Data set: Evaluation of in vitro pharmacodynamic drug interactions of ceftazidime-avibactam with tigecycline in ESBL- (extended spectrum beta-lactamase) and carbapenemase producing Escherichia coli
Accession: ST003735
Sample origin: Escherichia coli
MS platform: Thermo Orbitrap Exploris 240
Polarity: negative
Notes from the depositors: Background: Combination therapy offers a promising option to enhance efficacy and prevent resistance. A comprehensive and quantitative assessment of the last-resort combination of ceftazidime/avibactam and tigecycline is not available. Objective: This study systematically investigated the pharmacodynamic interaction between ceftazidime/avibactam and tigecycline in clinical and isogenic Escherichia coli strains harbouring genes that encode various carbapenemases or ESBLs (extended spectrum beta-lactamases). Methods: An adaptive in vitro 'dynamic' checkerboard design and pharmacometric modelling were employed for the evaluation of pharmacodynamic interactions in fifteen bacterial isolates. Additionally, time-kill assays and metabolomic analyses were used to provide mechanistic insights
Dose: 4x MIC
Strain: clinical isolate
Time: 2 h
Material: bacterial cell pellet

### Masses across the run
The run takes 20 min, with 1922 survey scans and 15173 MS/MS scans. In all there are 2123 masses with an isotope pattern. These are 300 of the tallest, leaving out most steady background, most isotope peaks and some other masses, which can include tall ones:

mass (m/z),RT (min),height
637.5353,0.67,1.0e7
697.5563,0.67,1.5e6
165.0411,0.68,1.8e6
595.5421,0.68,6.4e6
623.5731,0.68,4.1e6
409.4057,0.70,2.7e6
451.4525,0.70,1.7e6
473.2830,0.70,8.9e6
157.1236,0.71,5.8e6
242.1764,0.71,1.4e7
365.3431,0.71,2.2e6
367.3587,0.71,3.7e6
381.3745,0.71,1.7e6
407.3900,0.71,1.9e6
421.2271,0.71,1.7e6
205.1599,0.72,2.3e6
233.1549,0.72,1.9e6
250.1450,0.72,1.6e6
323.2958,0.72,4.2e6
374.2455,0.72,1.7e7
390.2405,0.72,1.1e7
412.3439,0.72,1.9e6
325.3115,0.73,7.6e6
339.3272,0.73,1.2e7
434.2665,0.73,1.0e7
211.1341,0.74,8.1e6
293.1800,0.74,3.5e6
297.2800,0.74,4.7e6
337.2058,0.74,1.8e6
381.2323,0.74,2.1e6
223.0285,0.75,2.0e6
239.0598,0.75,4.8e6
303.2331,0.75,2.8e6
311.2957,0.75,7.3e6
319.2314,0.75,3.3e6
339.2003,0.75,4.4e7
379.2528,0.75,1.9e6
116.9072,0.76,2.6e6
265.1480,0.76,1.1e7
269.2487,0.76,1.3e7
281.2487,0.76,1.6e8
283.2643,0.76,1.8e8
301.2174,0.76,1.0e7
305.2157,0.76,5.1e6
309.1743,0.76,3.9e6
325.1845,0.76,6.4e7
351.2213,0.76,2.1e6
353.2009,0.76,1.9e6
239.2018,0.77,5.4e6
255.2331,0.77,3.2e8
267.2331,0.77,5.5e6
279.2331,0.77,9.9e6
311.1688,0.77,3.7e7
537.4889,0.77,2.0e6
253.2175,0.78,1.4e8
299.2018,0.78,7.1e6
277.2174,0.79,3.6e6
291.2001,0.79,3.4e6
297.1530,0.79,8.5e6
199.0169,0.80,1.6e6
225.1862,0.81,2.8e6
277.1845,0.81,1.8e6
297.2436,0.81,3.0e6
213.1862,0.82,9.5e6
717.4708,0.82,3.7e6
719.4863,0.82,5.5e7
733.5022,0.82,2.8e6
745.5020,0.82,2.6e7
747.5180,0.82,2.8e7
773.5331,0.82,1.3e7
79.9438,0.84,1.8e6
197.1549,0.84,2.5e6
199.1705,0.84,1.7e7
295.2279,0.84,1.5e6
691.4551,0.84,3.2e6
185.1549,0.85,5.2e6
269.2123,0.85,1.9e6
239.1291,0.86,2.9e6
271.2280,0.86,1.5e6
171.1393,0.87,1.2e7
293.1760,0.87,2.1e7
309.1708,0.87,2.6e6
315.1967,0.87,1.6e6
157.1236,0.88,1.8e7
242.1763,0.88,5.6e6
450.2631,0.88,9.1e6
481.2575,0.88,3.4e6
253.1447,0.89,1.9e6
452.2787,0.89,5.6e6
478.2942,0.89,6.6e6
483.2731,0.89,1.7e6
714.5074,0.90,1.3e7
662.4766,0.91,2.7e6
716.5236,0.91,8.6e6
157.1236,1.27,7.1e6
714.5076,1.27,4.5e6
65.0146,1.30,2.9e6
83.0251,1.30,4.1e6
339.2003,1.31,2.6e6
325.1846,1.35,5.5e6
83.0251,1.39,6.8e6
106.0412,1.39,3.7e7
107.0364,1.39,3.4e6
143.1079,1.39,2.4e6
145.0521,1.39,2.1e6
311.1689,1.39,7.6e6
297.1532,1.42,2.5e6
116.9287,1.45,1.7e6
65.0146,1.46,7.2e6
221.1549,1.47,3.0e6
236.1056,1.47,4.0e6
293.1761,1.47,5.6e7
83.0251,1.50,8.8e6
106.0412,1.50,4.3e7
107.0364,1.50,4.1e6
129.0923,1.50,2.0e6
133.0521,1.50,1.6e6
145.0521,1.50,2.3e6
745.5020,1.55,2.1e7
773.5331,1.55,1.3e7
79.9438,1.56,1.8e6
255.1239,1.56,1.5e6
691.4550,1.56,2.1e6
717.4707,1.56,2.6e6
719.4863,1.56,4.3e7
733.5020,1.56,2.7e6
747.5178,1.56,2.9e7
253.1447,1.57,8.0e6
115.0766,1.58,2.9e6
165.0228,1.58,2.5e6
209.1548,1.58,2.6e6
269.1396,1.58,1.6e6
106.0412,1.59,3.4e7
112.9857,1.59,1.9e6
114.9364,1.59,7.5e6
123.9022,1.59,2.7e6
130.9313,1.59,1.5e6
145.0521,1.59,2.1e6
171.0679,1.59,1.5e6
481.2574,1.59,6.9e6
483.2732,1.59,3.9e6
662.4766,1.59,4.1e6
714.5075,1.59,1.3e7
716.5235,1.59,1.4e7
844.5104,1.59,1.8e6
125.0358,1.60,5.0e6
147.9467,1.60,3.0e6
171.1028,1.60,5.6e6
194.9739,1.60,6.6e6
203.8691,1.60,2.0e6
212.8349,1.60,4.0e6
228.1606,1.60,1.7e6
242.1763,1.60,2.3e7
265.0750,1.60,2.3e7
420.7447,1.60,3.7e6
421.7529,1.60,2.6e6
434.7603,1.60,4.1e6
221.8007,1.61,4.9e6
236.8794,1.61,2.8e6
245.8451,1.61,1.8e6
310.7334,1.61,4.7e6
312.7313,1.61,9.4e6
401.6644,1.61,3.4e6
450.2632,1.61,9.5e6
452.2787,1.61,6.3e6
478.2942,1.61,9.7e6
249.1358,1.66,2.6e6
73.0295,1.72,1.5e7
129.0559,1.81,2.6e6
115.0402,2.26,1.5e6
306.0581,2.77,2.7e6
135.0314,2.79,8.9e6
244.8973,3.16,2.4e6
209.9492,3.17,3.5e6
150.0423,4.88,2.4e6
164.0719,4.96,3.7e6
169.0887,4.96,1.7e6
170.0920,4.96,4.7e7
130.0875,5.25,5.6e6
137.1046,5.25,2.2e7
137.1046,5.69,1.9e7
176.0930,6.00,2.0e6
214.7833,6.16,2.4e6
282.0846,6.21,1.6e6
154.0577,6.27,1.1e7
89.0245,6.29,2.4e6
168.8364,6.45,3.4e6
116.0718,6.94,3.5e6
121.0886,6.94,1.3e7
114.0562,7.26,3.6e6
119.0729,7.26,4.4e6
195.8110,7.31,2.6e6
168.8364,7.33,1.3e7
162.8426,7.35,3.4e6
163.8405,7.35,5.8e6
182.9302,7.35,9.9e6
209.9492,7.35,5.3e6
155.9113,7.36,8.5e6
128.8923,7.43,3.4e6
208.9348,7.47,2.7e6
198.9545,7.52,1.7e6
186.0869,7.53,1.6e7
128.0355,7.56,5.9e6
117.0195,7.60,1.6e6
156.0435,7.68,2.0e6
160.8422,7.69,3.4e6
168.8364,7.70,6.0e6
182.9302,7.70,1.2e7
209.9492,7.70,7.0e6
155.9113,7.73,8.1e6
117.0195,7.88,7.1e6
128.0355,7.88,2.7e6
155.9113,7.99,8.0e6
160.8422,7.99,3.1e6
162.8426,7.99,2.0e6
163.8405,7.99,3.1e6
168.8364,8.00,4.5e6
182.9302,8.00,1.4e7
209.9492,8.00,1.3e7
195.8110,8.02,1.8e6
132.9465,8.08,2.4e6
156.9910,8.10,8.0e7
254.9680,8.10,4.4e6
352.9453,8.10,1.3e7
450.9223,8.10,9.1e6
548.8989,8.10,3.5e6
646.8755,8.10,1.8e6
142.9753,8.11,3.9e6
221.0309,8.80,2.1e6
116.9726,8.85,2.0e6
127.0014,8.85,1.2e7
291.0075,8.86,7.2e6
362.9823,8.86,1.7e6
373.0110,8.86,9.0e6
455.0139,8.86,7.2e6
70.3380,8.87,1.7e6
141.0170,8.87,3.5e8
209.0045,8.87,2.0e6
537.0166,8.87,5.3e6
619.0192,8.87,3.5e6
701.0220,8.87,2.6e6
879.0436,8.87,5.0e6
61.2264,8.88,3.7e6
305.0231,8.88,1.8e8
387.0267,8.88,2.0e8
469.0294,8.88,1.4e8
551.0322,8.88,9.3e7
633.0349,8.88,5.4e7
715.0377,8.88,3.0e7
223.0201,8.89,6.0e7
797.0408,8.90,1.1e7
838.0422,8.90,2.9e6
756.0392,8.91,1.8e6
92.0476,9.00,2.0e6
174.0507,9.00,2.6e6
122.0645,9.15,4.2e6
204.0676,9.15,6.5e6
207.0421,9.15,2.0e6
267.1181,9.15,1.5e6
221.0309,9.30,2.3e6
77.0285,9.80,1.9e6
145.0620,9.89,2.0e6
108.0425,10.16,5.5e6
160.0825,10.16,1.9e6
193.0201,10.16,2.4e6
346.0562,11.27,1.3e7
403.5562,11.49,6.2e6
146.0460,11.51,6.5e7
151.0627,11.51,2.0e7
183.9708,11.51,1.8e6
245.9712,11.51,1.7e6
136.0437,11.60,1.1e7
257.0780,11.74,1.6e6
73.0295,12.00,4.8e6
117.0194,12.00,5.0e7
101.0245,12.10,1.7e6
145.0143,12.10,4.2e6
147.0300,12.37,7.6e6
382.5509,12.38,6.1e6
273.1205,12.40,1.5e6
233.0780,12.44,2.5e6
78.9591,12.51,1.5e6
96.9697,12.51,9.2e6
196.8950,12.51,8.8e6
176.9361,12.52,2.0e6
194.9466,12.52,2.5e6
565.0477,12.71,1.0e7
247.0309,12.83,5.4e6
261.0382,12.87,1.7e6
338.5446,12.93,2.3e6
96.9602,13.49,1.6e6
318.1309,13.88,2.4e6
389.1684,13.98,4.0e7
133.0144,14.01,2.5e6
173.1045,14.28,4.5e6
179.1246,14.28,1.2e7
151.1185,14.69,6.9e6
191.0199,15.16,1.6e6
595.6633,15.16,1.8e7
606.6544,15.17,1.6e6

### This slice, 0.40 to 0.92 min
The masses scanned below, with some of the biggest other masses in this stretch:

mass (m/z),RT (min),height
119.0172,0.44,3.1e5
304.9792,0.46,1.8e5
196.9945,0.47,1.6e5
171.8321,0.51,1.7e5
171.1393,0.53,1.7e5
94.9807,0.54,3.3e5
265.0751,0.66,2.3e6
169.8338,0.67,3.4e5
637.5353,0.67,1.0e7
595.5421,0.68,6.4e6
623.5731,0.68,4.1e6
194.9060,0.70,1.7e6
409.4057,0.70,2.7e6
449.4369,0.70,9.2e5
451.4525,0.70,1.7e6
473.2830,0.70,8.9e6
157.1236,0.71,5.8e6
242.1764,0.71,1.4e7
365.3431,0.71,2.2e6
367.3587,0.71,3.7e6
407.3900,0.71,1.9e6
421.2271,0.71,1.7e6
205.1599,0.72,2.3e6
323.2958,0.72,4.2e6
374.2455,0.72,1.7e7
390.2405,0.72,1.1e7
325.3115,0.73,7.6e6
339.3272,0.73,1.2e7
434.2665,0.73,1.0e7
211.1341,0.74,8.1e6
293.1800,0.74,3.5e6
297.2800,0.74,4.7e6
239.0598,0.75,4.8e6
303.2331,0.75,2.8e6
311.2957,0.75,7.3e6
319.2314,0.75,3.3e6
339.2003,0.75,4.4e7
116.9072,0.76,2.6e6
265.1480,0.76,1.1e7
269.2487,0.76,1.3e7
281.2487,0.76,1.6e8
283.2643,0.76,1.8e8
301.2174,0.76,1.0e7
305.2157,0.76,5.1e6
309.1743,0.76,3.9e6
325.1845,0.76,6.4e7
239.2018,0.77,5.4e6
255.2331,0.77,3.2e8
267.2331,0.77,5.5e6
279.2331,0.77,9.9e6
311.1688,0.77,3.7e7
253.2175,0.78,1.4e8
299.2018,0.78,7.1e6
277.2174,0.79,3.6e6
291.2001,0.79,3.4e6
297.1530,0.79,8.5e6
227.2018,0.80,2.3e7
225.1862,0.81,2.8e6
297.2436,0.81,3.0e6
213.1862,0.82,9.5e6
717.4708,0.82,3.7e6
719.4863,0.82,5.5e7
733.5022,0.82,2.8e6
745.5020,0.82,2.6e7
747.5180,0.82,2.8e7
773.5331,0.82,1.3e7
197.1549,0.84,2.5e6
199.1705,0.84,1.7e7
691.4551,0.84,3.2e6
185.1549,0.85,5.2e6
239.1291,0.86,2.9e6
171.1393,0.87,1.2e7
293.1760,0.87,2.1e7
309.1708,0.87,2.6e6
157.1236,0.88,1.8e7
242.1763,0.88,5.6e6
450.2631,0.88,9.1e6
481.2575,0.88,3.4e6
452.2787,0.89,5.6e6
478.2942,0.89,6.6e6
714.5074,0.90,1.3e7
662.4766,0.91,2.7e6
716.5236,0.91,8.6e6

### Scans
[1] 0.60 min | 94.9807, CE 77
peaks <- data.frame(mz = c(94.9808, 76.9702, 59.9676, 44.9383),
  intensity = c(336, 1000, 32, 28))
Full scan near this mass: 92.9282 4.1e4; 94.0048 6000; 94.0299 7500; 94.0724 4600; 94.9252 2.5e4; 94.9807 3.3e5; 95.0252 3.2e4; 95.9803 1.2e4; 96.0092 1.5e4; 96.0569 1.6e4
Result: Likely formula CH4O3S ([M-H]-, ion CH3O3S-). This scan alone may not settle the call. Estimated probability 0.71.
Peak assignments:
- 76.9702: CHO2S- (loss of H2O)
- 94.9808: CH3O3S- (precursor)
Candidates for CH4O3S [M-H]-, with the chance of each:
- 0.29 Methanesulfonic acid, CS(=O)(=O)O
- 0.05 C=S(=O)(O)O
- 0.03 hydroxymethanesulfinic acid, O=S(O)CO
- 0.63 not listed

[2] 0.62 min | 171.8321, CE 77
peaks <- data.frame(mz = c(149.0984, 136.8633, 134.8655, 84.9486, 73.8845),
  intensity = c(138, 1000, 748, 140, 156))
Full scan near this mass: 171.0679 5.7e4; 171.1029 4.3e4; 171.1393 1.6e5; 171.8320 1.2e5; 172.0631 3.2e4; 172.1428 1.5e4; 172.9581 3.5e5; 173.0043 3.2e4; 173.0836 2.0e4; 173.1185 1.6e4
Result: Likely inorganic or metal-containing ion. This scan alone may not settle the call. Estimated probability 0.78.

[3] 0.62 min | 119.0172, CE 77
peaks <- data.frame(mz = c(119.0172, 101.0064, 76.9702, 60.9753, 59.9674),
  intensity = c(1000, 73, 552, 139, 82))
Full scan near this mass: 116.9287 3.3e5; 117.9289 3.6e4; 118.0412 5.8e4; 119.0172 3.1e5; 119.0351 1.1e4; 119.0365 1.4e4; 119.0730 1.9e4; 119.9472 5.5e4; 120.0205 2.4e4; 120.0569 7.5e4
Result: Best ion formula, uncertain: C4H7O2S-. Estimated probability 0.51.
Peak assignments:
- 60.9753: CHOS- (loss of C3H6O)
- 76.9702: CHO2S- (loss of C3H6)
- 101.0064: C4H5OS- (loss of H2O)
- 119.0172: C4H7O2S- (precursor)

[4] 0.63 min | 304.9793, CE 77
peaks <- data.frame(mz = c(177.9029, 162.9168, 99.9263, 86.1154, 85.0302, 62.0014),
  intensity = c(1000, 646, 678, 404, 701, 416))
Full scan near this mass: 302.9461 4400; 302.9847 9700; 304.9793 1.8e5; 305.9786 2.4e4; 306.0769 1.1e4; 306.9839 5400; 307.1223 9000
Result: Likely inorganic or metal-containing ion. Estimated probability 0.80.

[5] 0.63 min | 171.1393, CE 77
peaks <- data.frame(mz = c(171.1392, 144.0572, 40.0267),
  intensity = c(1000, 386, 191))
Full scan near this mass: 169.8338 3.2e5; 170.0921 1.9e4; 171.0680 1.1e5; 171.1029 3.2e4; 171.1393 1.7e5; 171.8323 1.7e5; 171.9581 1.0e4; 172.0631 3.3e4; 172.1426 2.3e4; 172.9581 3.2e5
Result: Composition C10H19O2-; not identified further. This scan alone may not settle the call.

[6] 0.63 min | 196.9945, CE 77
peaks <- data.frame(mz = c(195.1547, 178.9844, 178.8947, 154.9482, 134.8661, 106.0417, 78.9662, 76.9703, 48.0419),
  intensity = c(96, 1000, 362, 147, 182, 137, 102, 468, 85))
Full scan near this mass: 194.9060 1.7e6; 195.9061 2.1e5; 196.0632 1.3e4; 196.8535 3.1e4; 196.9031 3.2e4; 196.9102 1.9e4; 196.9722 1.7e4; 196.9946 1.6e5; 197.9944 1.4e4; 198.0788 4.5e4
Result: Likely inorganic or metal-containing ion. Estimated probability 0.80.

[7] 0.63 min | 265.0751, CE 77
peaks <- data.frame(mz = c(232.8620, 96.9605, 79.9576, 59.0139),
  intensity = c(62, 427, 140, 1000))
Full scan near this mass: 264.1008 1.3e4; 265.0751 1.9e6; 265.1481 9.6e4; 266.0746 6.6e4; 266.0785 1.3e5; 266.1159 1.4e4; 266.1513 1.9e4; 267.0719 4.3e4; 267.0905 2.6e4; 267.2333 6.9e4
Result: Best ion formula, uncertain: C10H17O6S-. This scan alone may not settle the call. Estimated probability 0.83.
Peak assignments:
- 59.0139: C2H3O2-
- 96.9605: HO4S- (loss of C10H16O2)

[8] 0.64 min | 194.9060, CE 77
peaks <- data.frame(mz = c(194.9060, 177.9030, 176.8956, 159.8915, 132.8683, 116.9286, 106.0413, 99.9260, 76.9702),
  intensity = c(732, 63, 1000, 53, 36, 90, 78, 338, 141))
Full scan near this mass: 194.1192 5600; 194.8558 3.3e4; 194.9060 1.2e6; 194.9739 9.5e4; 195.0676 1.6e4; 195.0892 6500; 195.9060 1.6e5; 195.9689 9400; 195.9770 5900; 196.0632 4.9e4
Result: Likely inorganic or metal-containing ion. Estimated probability 0.80.

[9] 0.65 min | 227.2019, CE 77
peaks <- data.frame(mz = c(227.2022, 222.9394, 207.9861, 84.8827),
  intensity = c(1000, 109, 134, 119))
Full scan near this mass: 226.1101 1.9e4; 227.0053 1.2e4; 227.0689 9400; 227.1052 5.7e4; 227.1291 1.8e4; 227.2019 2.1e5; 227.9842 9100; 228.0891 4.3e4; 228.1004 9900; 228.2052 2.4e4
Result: Composition C14H27O2-; not identified further.

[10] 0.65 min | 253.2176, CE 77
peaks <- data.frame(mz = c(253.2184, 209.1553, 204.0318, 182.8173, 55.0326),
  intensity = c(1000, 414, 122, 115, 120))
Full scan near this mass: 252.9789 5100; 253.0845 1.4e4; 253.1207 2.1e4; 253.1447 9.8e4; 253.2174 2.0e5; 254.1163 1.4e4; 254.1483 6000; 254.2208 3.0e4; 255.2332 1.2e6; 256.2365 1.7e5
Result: Likely formula C16H30O2 ([M-H]-, ion C16H29O2-). Estimated probability 0.78.
Peak assignments:
- 209.1553: C13H21O2- (loss of C3H8)
- 253.2184: C16H29O2- (precursor)

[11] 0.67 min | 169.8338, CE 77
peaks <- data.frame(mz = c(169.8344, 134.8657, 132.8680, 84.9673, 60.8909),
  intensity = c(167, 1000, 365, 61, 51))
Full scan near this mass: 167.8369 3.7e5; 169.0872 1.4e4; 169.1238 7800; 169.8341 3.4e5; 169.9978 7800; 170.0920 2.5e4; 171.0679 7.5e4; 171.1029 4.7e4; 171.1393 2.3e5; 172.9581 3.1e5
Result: Likely inorganic or metal-containing ion. Estimated probability 0.65.

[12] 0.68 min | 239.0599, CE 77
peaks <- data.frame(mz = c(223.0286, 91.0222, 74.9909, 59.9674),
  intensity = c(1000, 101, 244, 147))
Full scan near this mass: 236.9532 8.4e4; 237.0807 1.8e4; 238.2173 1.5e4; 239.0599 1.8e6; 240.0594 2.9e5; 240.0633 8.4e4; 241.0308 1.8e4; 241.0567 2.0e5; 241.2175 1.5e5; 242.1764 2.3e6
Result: Candidate ion formulas, none certain: C8H15O6S- 0.85. The first would be C8H16O6S as [M-H]-. Under C8H15O6S-: fragment formulas: 223.0286 C7H11O6S-, 91.0222 C3H7OS-, 74.9909 C2H3OS-.

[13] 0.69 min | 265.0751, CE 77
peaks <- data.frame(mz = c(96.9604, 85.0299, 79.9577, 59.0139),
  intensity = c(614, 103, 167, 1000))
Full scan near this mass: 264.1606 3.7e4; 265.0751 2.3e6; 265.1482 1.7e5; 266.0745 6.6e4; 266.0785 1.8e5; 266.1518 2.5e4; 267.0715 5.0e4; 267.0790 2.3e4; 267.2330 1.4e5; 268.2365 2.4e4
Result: Best ion formula, uncertain: C10H17O6S-. This scan alone may not settle the call. Estimated probability 0.83.
Peak assignments:
- 59.0139: C2H3O2-
- 85.0299: C4H5O2- (loss of C6H12O4S)
- 96.9604: HO4S- (loss of C10H16O2)

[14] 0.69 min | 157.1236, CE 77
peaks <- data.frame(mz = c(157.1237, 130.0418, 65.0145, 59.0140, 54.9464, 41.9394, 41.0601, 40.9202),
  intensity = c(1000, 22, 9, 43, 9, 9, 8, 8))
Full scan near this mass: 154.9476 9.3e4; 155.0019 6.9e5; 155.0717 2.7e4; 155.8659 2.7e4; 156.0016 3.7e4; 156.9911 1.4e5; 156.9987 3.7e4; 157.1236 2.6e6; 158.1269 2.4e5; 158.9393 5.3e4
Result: Likely formula C9H18O2 ([M-H]-, ion C9H17O2-).

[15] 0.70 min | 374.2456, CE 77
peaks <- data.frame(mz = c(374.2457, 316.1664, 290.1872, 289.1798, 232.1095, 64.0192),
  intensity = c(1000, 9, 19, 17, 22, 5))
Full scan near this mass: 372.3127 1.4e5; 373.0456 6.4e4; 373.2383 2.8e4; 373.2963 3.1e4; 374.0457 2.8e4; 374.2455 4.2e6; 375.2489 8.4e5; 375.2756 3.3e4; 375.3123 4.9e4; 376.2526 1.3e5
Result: Tentatively CC(C)(C)C(=O)Nc1cc(NC(=O)C(C)(C)C)cc(NC(=O)C(C)(C)C)c1 (C21H33N3O3, [M-H]-). Estimated probability 0.55. Likely class: Benzene and substituted derivatives.
Peak assignments:
- 64.0192: C4H2N-
- 232.1095: C12H14N3O2- (loss of C9H18O)
- 289.1798: C16H23N3O2-•
- 290.1872: C16H24N3O2- (loss of C5H8O)
- 316.1664: C17H22N3O3- (loss of C4H10)
- 374.2457: C21H32N3O3- (precursor)
Candidates for C21H33N3O3 [M-H]-, with the chance of each:
- 0.55 CC(C)(C)C(=O)Nc1cc(NC(=O)C(C)(C)C)cc(NC(=O)C(C)(C)C)c1
- 0.45 not listed

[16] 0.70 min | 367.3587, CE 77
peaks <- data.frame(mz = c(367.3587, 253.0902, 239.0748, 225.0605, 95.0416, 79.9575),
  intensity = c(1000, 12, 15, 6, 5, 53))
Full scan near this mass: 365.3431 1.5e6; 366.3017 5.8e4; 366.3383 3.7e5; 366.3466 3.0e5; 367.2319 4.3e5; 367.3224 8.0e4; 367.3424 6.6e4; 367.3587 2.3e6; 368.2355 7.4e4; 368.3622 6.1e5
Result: Best ion formula, uncertain: C24H47O2-.

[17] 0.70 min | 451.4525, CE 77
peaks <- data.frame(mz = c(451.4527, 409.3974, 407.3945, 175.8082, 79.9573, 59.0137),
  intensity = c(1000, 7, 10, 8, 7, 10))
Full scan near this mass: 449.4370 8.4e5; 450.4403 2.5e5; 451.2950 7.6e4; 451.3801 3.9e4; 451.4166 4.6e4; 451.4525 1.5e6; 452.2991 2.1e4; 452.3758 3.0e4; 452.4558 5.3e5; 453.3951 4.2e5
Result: Best ion formula, uncertain: C30H59O2-.

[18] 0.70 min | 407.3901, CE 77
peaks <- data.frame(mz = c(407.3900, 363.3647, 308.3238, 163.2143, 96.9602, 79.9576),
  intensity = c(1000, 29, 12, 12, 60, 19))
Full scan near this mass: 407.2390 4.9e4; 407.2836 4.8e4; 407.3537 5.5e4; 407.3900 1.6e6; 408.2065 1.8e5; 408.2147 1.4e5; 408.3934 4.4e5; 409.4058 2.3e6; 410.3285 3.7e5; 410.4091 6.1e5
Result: Best ion formula, uncertain: C27H51O2-. This scan alone may not settle the call.

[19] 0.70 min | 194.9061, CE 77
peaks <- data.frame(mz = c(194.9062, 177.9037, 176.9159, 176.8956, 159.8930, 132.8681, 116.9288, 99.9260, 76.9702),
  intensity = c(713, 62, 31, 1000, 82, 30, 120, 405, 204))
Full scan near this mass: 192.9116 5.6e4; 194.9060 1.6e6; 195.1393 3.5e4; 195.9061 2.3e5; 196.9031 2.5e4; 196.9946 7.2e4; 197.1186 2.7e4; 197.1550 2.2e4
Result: Likely inorganic or metal-containing ion. Estimated probability 0.80.

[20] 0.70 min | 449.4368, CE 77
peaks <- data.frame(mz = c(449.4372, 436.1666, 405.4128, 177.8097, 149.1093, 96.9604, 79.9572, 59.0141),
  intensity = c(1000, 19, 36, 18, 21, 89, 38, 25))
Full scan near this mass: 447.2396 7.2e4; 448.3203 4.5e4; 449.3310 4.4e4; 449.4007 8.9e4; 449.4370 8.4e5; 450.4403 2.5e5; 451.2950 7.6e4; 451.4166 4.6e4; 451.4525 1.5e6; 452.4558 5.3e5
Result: Composition C30H57O2-; not identified further. This scan alone may not settle the call.

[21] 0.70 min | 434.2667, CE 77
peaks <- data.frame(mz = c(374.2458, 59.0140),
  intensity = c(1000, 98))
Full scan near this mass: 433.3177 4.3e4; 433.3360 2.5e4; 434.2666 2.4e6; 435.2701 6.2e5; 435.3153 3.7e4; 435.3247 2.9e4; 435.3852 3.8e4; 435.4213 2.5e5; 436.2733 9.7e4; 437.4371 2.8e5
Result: Likely formula C21H33N3O3 ([M+CH3COO]-, ion C23H36N3O5-). Estimated probability 0.78.
Peak assignments:
- 59.0140: C2H3O2-
- 374.2458: C21H32N3O3- (loss of C2H4O2)
Candidates for C21H33N3O3 [M+CH3COO]-, with the chance of each:
- 0.49 CC(C)(C)C(=O)Nc1cc(NC(=O)C(C)(C)C)cc(NC(=O)C(C)(C)C)c1
- 0.04 N-[3,5-bis(3-methylbutanoylamino)phenyl]-3-methylbutanamide, CC(C)CC(=O)Nc1cc(NC(=O)CC(C)C)cc(NC(=O)CC(C)C)c1
- 0.47 not listed

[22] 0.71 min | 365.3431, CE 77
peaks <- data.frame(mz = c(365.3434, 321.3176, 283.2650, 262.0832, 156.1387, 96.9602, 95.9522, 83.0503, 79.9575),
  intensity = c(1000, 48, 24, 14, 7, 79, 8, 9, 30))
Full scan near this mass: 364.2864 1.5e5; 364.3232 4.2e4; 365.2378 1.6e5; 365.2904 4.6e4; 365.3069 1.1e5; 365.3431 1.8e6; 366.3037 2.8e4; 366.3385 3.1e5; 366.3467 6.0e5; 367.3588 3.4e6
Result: Best ion formula, uncertain: C24H45O2-.

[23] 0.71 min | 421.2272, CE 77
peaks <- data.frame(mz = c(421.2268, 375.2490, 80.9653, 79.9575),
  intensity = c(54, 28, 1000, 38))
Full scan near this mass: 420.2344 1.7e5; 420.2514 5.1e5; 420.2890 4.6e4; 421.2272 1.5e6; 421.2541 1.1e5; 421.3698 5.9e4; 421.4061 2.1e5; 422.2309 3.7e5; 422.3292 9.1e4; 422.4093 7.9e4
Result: Tentatively Docusate, CCCCC(CC)COC(=O)CC(C(=O)OCC(CC)CCCC)S(=O)(=O)O (C20H38O7S, [M-H]-). Estimated probability 0.52. Likely class: Fatty Acyls.
Peak assignments:
- 80.9653: HO3S-
- 421.2268: C20H37O7S- (precursor)
Candidates for C20H38O7S [M-H]-, with the chance of each:
- 0.52 Docusate, CCCCC(CC)COC(=O)CC(C(=O)OCC(CC)CCCC)S(=O)(=O)O
- 0.10 1,4-dioctoxy-1,4-dioxobutane-2-sulfonic acid, CCCCCCCCOC(=O)CC(C(=O)OCCCCCCCC)S(=O)(=O)O
- 0.06 CC(COC(=O)CC(C(=O)OCC(C)CC(C)(C)C)S(=O)(=O)O)CC(C)(C)C
- 0.05 CCCC(C)C(CC)OC(=O)CC(C(=O)OC(CC)C(C)CCC)S(=O)(=O)O
- 0.27 not listed

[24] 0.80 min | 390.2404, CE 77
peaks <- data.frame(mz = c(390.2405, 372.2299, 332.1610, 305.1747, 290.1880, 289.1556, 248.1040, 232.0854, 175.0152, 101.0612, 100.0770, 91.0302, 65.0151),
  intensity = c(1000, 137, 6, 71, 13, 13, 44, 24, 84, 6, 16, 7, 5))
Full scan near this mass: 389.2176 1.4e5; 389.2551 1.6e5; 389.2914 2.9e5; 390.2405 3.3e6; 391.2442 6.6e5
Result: Likely formula C21H33N3O4 ([M-H]-, ion C21H32N3O4-). Estimated probability 0.91.
Peak assignments:
- 65.0151: C3HN2-
- 91.0302: C5H3N2-
- 100.0770: C5H10NO-
- 101.0612: C5H9O2-
- 232.0854: C12H12N2O3-•
- 248.1040: C12H14N3O3- (loss of C9H18O)
- 289.1556: C16H21N2O3- (loss of C5H11NO)
- 290.1880: C16H24N3O2- (loss of C5H8O2)
- 305.1747: C16H23N3O3-•
- 332.1610: C17H22N3O4- (loss of C4H10)
- 372.2299: C21H30N3O3- (loss of H2O)
- 390.2405: C21H32N3O4- (precursor)
Candidates for C21H33N3O4 [M-H]-, with the chance of each:
- 0.14 CC(C)(C)C(=O)Nc1cc(NC(=O)C(C)(C)C)c(O)c(NC(=O)C(C)(C)C)c1 (in silico)
- 0.06 CC(C)(C)NC(=O)c1cc(NC(=O)C(C)(C)C)c(O)c(NC(=O)C(C)(C)C)c1
- 0.03 CC(C)(C)NC(=O)c1cc(NC(=O)C(C)(C)C)cc(NC(=O)C(C)(C)C)c1O
- 0.77 not listed

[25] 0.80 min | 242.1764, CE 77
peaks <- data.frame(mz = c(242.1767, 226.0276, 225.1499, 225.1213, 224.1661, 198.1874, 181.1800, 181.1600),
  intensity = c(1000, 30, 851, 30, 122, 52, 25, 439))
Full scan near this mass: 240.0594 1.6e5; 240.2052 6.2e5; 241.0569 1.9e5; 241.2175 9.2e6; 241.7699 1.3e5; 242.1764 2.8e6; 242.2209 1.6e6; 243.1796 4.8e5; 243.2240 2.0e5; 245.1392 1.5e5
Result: Likely formula C13H25NO3 ([M-H]-, ion C13H24NO3-). Estimated probability 1.00.
Peak assignments:
- 181.1600: C12H21O- (loss of CH3NO2)
- 198.1874: C12H24NO- (loss of CO2)
- 224.1661: C13H22NO2- (loss of H2O)
- 225.1499: C13H21O3- (loss of NH3)
- 242.1767: C13H24NO3- (precursor)
Candidates for C13H25NO3 [M-H]-, with the chance of each:
- 0.17 13-amino-13-oxotridecanoic acid, NC(=O)CCCCCCCCCCCC(=O)O (in silico)
- 0.83 not listed

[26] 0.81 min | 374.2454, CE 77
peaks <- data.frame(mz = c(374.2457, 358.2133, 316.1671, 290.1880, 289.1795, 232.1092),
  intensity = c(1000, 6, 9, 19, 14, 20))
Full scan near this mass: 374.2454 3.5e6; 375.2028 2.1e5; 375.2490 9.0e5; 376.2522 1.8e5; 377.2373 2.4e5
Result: Comes out with scan 21, and together they fit one molecule, C21H33N3O3, as [M+CH3COO]- there and [M-H]- here. The ion is then C21H32N3O3-.
Peak assignments:
- 232.1092: C12H14N3O2- (loss of C9H18O)
- 289.1795: C16H23N3O2-•
- 290.1880: C16H24N3O2- (loss of C5H8O)
- 316.1671: C17H22N3O3- (loss of C4H10)
- 358.2133: C20H28N3O3- (loss of CH4)
- 374.2457: C21H32N3O3- (precursor)

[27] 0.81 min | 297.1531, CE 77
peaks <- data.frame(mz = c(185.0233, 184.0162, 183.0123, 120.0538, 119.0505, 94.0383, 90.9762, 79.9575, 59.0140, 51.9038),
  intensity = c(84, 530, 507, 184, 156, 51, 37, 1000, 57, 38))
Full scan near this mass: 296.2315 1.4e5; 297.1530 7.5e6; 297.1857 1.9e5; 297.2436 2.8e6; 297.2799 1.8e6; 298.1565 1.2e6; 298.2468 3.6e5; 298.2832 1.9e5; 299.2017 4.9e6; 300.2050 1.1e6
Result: Likely formula C16H26O3S ([M-H]-, ion C16H25O3S-). Estimated probability 0.94.
Peak assignments:
- 59.0140: C2H3O2-
- 119.0505: C8H7O- (loss of C8H18O2S)
- 183.0123: C8H7O3S- (loss of C8H18)
Candidates for C16H26O3S [M-H]-, with the chance of each:
- 0.25 4-decan-3-ylbenzenesulfonic acid, CCCCCCCC(CC)c1ccc(S(=O)(=O)O)cc1
- 0.13 4-decan-5-ylbenzenesulfonic acid, CCCCCC(CCCC)c1ccc(S(=O)(=O)O)cc1
- 0.10 C10-LAS, CCCCCCC(CCC)c1ccc(S(=O)(=O)O)cc1
- 0.09 4-decan-2-ylbenzenesulfonic acid, CCCCCCCCC(C)c1ccc(S(=O)(=O)O)cc1
- 0.43 not listed

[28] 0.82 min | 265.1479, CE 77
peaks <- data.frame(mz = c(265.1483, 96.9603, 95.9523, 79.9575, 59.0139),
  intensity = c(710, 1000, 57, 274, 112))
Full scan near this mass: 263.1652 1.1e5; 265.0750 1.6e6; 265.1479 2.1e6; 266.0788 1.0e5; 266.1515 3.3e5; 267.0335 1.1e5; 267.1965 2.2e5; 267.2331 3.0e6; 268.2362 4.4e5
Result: Dodecyl sulfate, CCCCCCCCCCCCOS(=O)(=O)O or a close isomer (C12H26O4S, [M-H]-). Estimated probability 0.91.
Peak assignments:
- 59.0139: C2H3O2-
- 96.9603: HO4S- (loss of C12H24)
- 265.1483: C12H25O4S- (precursor)

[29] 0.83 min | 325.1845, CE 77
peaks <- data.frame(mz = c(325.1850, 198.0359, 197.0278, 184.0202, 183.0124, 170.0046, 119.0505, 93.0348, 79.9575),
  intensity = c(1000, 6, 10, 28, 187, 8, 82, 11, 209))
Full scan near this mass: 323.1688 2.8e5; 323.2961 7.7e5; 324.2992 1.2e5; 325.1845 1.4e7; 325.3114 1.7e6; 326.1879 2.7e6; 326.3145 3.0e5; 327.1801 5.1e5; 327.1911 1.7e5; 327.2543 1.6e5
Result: Likely formula C18H30O3S ([M-H]-, ion C18H29O3S-). Estimated probability 0.99.
Peak assignments:
- 93.0348: C6H5O-
- 119.0505: C8H7O-
- 183.0124: C8H7O3S- (loss of C10H22)
- 184.0202: C8H8O3S-•
- 197.0278: C9H9O3S- (loss of C9H20)
- 325.1850: C18H29O3S- (precursor)
Candidates for C18H30O3S [M-H]-, with the chance of each:
- 0.14 4-dodecan-3-ylbenzenesulfonic acid, CCCCCCCCCC(CC)c1ccc(S(=O)(=O)O)cc1
- 0.05 2-dodecan-3-ylbenzenesulfonic acid, CCCCCCCCCC(CC)c1ccccc1S(=O)(=O)O
- 0.05 4-dodecan-2-ylbenzenesulfonic acid, CCCCCCCCCCC(C)c1ccc(S(=O)(=O)O)cc1
- 0.76 not listed

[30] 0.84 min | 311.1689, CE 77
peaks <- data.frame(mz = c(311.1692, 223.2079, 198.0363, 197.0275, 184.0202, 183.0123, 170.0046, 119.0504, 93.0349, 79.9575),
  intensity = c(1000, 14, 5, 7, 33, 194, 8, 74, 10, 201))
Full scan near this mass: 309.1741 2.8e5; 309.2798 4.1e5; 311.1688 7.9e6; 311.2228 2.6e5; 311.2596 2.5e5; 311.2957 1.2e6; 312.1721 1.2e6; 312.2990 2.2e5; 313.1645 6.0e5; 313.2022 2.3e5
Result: Likely formula C17H28O3S ([M-H]-, ion C17H27O3S-). Estimated probability 1.00.
Peak assignments:
- 93.0349: C6H5O-
- 119.0504: C8H7O- (loss of C9H20O2S)
- 183.0123: C8H7O3S- (loss of C9H20)
- 184.0202: C8H8O3S-•
- 223.2079: C15H27O- (loss of C2O2S)
- 311.1692: C17H27O3S- (precursor)
Candidates for C17H28O3S [M-H]-, with the chance of each:
- 0.14 4-undecan-3-ylbenzenesulfonic acid, CCCCCCCCC(CC)c1ccc(S(=O)(=O)O)cc1
- 0.08 4-undecan-2-ylbenzenesulfonic acid, CCCCCCCCCC(C)c1ccc(S(=O)(=O)O)cc1
- 0.78 not listed

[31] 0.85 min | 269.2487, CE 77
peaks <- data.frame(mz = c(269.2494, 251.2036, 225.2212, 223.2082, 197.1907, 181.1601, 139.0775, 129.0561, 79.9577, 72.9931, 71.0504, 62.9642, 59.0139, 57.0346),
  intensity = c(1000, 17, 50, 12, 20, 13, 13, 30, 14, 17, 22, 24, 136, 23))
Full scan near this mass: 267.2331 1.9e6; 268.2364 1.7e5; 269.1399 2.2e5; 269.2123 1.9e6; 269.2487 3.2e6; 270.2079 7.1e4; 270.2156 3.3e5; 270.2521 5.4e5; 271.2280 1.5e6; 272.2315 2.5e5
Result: Composition C17H33O2-; not identified further. Possibly formed in the source. Estimated probability 1.00.
Peak assignments:
- 57.0346: C3H5O-
- 59.0139: C2H3O2-
- 71.0504: C4H7O- (loss of C13H26O)
- 181.1601: C12H21O- (loss of C5H12O)
- 197.1907: C13H25O- (loss of C4H8O)
- 269.2494: C17H33O2- (precursor)

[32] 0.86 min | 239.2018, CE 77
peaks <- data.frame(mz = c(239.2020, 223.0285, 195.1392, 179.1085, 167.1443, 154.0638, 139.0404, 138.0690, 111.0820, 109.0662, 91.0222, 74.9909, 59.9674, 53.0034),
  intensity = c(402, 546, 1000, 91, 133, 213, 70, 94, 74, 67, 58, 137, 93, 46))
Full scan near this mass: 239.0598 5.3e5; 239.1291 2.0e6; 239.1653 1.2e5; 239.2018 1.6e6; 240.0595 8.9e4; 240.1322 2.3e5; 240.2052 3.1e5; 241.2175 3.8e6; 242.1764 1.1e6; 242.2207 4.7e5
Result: Composition C15H27O2-; not identified further. Estimated probability 0.90.
Peak assignments:
- 53.0034: C3HO- (loss of C12H26O)
- 109.0662: C7H9O- (loss of C8H18O)
- 111.0820: C7H11O- (loss of C8H16O)
- 167.1443: C11H19O- (loss of C4H8O)
- 195.1392: C12H19O2- (loss of C3H8)
- 239.2020: C15H27O2- (precursor)

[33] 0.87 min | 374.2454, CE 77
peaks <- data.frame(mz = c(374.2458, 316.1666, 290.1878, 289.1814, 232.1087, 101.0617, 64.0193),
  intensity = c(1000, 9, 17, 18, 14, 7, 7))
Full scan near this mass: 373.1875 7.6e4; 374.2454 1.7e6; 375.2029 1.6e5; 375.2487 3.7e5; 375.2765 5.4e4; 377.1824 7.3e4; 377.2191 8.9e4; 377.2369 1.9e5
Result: Comes out with scan 21, and together they fit one molecule, C21H33N3O3, as [M+CH3COO]- there and [M-H]- here. That would make the ion C21H32N3O3-.
Peak assignments:
- 64.0193: C4H2N-
- 101.0617: C5H9O2-
- 232.1087: C12H14N3O2- (loss of C9H18O)
- 289.1814: C18H25O3- (loss of C3H7N3)
- 290.1878: C16H24N3O2- (loss of C5H8O)
- 316.1666: C17H22N3O3- (loss of C4H10)
- 374.2458: C21H32N3O3- (precursor)

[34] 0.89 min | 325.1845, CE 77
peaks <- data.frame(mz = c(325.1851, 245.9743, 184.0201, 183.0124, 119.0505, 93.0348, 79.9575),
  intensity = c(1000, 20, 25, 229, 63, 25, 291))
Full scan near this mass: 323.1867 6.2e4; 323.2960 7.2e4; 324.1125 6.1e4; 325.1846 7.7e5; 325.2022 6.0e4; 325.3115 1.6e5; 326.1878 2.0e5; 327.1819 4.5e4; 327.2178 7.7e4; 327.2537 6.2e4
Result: Likely formula C18H30O3S ([M-H]-, ion C18H29O3S-). Estimated probability 0.99. Likely class: Benzene and substituted derivatives.
Peak assignments:
- 93.0348: C6H5O-
- 119.0505: C8H7O-
- 183.0124: C8H7O3S- (loss of C10H22)
- 325.1851: C18H29O3S- (precursor)
Candidates for C18H30O3S [M-H]-, with the chance of each:
- 0.14 4-dodecan-3-ylbenzenesulfonic acid, CCCCCCCCCC(CC)c1ccc(S(=O)(=O)O)cc1
- 0.05 2-dodecan-3-ylbenzenesulfonic acid, CCCCCCCCCC(CC)c1ccccc1S(=O)(=O)O
- 0.05 4-dodecan-2-ylbenzenesulfonic acid, CCCCCCCCCCC(C)c1ccc(S(=O)(=O)O)cc1
- 0.76 not listed

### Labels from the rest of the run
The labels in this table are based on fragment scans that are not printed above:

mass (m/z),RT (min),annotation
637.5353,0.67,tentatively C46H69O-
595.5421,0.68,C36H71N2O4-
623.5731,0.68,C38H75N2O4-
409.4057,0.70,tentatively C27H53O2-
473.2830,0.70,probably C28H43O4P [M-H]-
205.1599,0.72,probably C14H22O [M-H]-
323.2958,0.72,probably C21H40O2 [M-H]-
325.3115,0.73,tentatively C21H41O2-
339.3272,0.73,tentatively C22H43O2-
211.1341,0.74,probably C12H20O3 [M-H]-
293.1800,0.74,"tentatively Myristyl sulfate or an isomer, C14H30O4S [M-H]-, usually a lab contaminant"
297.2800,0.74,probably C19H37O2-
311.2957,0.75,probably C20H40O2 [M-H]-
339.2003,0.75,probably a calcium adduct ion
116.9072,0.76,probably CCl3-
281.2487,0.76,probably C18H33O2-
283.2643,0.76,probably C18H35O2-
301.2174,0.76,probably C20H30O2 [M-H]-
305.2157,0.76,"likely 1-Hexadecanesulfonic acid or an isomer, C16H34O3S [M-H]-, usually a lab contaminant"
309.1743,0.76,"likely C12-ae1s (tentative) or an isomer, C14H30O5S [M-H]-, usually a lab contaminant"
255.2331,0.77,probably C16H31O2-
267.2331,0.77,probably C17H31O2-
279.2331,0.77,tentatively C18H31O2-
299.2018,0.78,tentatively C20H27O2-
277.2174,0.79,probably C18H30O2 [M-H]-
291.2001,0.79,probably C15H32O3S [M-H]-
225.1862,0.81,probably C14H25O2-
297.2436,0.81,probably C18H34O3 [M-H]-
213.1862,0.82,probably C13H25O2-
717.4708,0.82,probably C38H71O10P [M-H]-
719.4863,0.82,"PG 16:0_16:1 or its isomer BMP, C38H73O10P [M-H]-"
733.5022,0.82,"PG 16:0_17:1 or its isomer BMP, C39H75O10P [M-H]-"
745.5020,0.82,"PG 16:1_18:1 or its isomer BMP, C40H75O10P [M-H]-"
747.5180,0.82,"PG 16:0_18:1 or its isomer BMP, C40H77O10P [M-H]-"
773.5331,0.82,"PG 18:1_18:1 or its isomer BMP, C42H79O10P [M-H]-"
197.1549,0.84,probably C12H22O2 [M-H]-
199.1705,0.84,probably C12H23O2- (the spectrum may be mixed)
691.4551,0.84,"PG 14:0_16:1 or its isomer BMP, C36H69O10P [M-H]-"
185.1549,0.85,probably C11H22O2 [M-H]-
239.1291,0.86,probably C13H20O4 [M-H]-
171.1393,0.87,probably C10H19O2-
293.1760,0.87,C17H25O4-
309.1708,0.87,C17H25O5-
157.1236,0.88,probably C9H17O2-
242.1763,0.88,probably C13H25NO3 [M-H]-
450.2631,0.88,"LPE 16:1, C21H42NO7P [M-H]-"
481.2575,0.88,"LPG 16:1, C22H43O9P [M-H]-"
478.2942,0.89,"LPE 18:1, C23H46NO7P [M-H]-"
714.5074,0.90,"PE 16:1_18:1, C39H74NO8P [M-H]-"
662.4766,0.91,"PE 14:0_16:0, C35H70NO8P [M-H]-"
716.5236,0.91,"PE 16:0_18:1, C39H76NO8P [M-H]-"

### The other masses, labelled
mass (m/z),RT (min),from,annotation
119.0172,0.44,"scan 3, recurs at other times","tentatively C4H7O2S- (perhaps background, or a peak's tail)"
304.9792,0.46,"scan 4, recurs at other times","probably an inorganic or metal-containing ion (perhaps background, or a peak's tail)"
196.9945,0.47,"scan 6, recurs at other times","probably an inorganic or metal-containing ion (perhaps background, or a peak's tail)"
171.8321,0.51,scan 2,probably an inorganic or metal-containing ion
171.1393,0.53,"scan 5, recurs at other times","probably C10H19O2- (perhaps background, or a peak's tail)"
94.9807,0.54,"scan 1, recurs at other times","probably CH4O3S [M-H]- (perhaps background, or a peak's tail)"
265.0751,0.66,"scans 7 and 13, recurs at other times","tentatively C10H17O6S- (perhaps background, or a peak's tail)"
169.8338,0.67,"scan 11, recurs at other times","probably an inorganic or metal-containing ion (perhaps background, or a peak's tail)"
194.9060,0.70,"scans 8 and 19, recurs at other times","probably an inorganic or metal-containing ion (perhaps background, or a peak's tail)"
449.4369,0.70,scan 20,probably C30H57O2-
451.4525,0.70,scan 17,tentatively C30H59O2-
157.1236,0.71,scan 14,probably C9H18O2 [M-H]-
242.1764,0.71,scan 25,probably C13H25NO3 [M-H]-
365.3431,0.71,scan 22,tentatively C24H45O2-
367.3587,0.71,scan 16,tentatively C24H47O2-
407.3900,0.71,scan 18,tentatively C27H51O2-
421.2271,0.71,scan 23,"tentatively Docusate, C20H38O7S [M-H]-, usually a lab contaminant"
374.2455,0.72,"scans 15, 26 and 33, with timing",probably [M-H]- of the molecule that gives 434.2665 (C21H33N3O3)
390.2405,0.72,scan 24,probably C21H33N3O4 [M-H]-
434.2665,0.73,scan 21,probably C21H33N3O3 [M+CH3COO]-
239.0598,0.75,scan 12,not assigned
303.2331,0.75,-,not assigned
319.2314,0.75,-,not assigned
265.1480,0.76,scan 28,"Dodecyl sulfate or an isomer, C12H26O4S [M-H]-, usually a lab contaminant"
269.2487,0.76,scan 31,C17H33O2-
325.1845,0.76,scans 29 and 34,probably C18H30O3S [M-H]-
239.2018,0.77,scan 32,C15H27O2-
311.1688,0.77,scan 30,probably C17H28O3S [M-H]-
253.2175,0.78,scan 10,probably C16H30O2 [M-H]-
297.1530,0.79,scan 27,probably C16H26O3S [M-H]-
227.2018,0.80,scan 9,probably C14H27O2-
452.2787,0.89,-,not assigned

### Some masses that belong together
- At 0.73 min, 2 masses probably come from one molecule, C21H33N3O3: 434.2665 [M+CH3COO]- and 374.2455 [M-H]-.